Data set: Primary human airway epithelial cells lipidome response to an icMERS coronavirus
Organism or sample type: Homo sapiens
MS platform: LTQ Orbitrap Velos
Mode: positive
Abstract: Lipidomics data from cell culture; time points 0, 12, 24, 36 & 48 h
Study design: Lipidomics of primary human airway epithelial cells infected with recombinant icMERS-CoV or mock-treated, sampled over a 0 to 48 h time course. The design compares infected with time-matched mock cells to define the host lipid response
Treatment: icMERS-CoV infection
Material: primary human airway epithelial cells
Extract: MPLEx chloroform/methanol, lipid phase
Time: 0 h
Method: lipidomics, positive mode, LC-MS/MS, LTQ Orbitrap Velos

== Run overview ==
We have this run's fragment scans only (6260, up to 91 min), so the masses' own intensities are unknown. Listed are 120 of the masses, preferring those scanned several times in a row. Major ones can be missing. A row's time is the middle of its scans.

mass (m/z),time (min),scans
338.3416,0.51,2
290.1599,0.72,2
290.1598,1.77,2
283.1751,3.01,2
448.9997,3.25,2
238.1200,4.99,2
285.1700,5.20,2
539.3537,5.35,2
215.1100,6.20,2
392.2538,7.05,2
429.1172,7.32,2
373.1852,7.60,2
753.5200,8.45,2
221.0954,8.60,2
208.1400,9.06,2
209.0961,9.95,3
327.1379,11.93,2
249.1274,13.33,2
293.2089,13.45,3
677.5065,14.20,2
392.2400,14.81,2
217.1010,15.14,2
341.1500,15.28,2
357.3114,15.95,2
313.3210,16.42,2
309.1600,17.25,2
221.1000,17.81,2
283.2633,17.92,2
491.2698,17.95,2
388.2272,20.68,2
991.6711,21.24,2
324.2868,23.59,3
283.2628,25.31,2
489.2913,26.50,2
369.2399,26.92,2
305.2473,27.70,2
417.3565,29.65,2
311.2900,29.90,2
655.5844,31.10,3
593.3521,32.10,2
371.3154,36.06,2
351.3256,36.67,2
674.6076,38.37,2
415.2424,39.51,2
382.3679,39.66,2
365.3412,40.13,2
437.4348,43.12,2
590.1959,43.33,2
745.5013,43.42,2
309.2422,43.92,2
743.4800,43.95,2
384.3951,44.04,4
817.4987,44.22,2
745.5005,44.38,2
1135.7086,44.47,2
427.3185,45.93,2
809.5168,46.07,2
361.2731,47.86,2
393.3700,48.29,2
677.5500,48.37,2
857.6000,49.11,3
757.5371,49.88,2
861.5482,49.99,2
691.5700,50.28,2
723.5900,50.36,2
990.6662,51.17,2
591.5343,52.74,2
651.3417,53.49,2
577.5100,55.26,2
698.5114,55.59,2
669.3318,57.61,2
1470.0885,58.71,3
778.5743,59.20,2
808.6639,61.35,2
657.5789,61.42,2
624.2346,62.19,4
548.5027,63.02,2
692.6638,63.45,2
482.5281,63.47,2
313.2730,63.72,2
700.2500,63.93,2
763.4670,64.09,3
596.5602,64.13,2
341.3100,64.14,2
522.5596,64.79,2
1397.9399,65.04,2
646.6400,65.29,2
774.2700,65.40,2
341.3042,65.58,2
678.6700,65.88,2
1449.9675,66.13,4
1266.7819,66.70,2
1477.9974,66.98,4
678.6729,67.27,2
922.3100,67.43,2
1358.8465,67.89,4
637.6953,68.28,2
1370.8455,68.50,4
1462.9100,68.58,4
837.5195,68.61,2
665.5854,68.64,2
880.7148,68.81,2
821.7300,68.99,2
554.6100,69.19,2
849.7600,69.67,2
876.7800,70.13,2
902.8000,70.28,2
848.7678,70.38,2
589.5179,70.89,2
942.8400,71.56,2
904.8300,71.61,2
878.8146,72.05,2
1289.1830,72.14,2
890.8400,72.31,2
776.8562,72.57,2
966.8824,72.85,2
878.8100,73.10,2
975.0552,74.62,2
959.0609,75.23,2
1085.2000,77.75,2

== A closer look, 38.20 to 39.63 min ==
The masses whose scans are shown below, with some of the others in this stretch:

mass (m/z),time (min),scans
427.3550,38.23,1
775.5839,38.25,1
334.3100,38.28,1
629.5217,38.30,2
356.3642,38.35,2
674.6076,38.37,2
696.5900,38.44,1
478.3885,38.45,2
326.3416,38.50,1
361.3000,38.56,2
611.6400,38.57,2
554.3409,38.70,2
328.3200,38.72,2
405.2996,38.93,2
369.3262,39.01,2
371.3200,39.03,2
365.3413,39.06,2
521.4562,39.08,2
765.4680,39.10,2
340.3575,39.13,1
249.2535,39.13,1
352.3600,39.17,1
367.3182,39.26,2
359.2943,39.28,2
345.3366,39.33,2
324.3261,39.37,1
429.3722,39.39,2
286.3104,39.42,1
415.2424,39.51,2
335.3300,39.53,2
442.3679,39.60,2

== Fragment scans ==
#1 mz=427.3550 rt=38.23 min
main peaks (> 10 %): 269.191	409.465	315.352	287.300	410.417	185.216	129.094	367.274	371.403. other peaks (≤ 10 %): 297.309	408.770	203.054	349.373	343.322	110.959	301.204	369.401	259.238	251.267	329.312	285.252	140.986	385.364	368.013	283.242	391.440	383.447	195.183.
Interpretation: Ion formula probably C29H47O2+.

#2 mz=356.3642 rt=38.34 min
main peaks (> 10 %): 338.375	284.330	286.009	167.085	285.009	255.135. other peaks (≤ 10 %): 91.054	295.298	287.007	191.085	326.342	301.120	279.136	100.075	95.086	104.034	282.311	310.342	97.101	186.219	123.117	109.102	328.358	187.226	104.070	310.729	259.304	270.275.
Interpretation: Fragments with one fitting formula: 104.034 C3H6NO3+, 95.086 C7H11+, 91.054 C7H7+.

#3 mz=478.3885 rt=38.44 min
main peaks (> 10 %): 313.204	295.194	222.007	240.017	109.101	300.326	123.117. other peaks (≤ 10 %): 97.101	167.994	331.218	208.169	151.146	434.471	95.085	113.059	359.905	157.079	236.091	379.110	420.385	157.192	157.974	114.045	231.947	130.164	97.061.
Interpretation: Ion formula probably C29H52NO4+.

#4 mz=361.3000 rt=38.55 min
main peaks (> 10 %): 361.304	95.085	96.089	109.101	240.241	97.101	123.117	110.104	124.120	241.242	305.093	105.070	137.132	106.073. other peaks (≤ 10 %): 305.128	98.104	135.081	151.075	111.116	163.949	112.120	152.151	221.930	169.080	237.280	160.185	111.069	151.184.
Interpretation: Fragments with one fitting formula: 137.132 C10H17+, 123.117 C9H15+, 111.116 C8H15+, 109.101 C8H13+, 105.070 C8H9+, 97.101 C7H13+, 95.085 C7H11+.

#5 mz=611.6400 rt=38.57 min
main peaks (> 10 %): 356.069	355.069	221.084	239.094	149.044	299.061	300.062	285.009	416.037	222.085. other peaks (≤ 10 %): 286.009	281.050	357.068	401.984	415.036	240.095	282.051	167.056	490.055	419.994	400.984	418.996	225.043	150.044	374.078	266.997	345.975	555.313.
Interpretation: Reads as siloxane background ion. Estimated probability 0.95.

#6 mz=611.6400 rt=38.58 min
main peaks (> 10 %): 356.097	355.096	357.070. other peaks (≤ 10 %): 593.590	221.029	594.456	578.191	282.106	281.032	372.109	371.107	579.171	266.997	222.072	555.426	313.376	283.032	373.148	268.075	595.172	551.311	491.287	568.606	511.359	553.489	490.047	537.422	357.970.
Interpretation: Reads as siloxane background ion. A better scan would help confirm this. Estimated probability 0.93.

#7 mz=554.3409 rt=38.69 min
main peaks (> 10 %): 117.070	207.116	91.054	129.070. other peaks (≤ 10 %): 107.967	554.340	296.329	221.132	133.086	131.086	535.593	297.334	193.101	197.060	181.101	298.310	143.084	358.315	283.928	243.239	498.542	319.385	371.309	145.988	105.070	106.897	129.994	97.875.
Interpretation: Fragments with one fitting formula: 129.070 C10H9+, 117.070 C9H9+, 91.054 C7H7+. Commonly read as 91.054 (benzyl or tropylium), though other structures fit.

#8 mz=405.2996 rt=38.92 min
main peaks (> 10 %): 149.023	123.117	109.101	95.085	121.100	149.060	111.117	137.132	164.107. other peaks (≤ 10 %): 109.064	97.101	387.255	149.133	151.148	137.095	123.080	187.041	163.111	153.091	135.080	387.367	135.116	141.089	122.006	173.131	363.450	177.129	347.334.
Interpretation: Ion formula probably C25H41O4+. A better scan would help confirm this. Estimated probability 0.70.
Peak formulas, by exact mass:
- 95.085 C7H11+
- 97.101 C7H13+
- 109.064 C7H9O+
- 109.101 C8H13+
- 111.117 C8H15+
- 121.100 C9H13+
- 123.080 C8H11O+
- 123.117 C9H15+
- 135.080 C9H11O+
- 135.116 C10H15+
- 137.095 C9H13O+
- 137.132 C10H17+
- 149.023 C8H5O3+
- 149.060 C9H9O2+
- 149.133 C11H17+
- 151.148 C11H19+
- 153.091 C9H13O2+
- 163.111 C11H15O+
- 173.131 C13H17+

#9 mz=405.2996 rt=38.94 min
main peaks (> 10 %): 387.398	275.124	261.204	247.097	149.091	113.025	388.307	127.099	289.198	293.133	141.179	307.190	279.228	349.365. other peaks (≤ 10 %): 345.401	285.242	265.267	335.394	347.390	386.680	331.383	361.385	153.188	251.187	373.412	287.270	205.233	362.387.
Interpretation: Ion formula probably C25H41O4+. A better scan would help confirm this. Some main peaks are unassigned, so the spectrum may be mixed.

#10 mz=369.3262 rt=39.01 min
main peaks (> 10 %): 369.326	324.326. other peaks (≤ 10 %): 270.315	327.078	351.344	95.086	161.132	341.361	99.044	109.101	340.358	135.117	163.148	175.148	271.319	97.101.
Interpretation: Fragments with one fitting formula: 163.148 C12H19+, 161.132 C12H17+, 135.117 C10H15+, 109.101 C8H13+, 95.086 C7H11+.

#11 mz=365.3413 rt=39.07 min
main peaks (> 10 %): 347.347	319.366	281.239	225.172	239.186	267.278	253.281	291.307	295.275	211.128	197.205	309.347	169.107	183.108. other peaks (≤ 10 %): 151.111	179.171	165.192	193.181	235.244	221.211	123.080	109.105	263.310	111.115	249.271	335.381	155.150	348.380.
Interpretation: Ion formula C24H45O2+; adduct and structure open. A better scan would help confirm this. Some main peaks are unassigned, so the spectrum may be mixed.

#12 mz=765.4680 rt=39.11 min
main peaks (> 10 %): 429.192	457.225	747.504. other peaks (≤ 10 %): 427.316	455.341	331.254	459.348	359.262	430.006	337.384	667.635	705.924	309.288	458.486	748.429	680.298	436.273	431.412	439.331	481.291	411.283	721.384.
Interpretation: Ion formula C40H71NaO10P+; adduct and structure open. A better scan would help confirm this.

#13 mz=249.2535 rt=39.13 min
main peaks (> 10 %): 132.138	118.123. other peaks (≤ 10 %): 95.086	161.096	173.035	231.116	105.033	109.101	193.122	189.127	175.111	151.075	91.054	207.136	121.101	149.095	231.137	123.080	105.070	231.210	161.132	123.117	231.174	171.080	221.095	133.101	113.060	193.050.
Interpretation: Fragments with one fitting formula: 132.138 C7H18NO+, 118.123 C6H16NO+.

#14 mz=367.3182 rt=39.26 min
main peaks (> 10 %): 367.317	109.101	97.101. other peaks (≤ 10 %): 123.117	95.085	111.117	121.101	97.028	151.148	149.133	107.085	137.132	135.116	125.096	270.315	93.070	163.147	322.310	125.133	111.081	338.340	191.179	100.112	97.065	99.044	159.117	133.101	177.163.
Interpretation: Ion formula probably C21H44NaO3+. This ion alone may not settle the call. Estimated probability 0.77.
Peak formulas, by exact mass:
- 93.070 C7H9+
- 95.085 C7H11+
- 97.065 C6H9O+
- 97.101 C7H13+
- 107.085 C8H11+
- 109.101 C8H13+
- 111.081 C7H11O+
- 111.117 C8H15+
- 121.101 C9H13+
- 123.117 C9H15+
- 125.096 C8H13O+
- 125.133 C9H17+
- 135.116 C10H15+
- 137.132 C10H17+
- 149.133 C11H17+
- 151.148 C11H19+
- 163.147 C12H19+
- 177.163 C13H21+
- 191.179 C14H23+
- 367.317 C21H44NaO3+ precursor

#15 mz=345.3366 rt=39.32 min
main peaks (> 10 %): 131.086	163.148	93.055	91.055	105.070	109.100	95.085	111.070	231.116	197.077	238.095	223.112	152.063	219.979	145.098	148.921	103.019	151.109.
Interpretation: Ion formula probably C21H45O3+. A better scan would help confirm this.

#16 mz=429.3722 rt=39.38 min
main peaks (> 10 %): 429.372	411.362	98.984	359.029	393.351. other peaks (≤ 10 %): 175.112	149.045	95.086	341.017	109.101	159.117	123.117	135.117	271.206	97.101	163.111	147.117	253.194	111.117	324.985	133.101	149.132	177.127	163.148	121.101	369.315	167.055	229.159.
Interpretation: Ion C29H49O2+, likely [M+H]+ of C29H48O2; structure open. Estimated probability 0.84.
Peak formulas, by exact mass:
- 95.086 C7H11+
- 97.101 C7H13+
- 109.101 C8H13+
- 111.117 C8H15+
- 121.101 C9H13+
- 123.117 C9H15+
- 133.101 C10H13+
- 135.117 C10H15+
- 147.117 C11H15+
- 149.132 C11H17+
- 159.117 C12H15+
- 163.111 C11H15O+
- 163.148 C12H19+
- 175.112 C12H15O+
- 177.127 C12H17O+
- 229.159 C16H21O+
- 271.206 C19H27O+
- 369.315 C26H41O+
- 393.351 C29H45+
- 411.362 C29H47O+
- 429.372 C29H49O2+ precursor
Possible structures for C29H48O2 [M+H]+ (probability):
- CCC(CCC(C)C1CCC2C3C(=O)C=C4CC(O)CCC4(C)C3CCC12C)C(C)C: 0.19
- 1alpha-Hydroxyvitamin D5, C=C1C(=CC=C2CCCC3(C)C2CCC3C(C)CCC(CC)C(C)C)CC(O)CC1O: 0.09
- CCC(CCC(C)C1CCC2C3C(C=O)=C4CC(O)CCC4(C)C3CCC12C)C(C)C: 0.04
- Stigmastane-3,6-dione, CCC(CCC(C)C1CCC2C3CC(=O)C4CC(=O)CCC4(C)C3CCC12C)C(C)C: 0.03
- none of these: 0.65

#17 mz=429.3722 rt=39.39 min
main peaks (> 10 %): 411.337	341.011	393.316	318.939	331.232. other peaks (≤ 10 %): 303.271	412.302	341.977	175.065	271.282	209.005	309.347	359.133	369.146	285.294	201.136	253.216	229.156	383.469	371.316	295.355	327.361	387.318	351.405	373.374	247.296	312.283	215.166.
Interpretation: Ion formula C29H49O2+; adduct and structure open. A better scan would help confirm this. Some main peaks are unassigned, so the spectrum may be mixed.

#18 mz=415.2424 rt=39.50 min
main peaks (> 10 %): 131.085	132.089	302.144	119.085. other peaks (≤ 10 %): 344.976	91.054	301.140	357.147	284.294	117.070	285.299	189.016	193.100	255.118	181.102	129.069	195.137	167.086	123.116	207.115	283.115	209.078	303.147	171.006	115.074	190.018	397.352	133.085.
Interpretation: Fragments with one fitting formula: 131.085 C10H11+, 119.085 C9H11+, 117.070 C9H9+, 91.054 C7H7+.

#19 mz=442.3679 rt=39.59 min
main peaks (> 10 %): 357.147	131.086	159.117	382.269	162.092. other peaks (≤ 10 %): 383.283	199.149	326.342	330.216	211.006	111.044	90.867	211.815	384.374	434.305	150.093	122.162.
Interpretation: Fragments with one fitting formula: 159.117 C12H15+, 131.086 C10H11+.

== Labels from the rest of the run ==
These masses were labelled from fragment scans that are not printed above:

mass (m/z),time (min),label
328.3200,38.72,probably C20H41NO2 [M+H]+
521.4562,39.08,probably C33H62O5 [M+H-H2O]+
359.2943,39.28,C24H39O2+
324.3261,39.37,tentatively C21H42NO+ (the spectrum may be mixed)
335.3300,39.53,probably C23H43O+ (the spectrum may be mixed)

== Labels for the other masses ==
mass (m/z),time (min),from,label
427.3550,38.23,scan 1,tentatively C29H47O2+
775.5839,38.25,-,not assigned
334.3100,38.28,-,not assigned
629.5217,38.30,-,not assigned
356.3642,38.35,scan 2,not assigned
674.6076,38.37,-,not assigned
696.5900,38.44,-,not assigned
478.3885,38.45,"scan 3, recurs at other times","tentatively C29H52NO4+ (perhaps background, or a peak's tail)"
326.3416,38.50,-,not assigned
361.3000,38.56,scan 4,not assigned
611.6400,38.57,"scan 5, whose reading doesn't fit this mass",not assigned
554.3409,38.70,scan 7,not assigned
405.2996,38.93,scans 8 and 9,tentatively C25H41O4+
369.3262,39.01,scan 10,not assigned
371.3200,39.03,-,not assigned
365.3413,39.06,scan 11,probably C24H45O2+ (the spectrum may be mixed)
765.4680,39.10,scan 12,probably C40H71NaO10P+
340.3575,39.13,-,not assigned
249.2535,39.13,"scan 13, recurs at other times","not assigned (perhaps background, or a peak's tail)"
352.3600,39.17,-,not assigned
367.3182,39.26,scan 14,tentatively C21H44NaO3+
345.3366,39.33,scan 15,tentatively C21H45O3+
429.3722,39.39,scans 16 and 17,probably C29H48O2 [M+H]+
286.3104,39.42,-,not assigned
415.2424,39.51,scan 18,not assigned
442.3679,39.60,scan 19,not assigned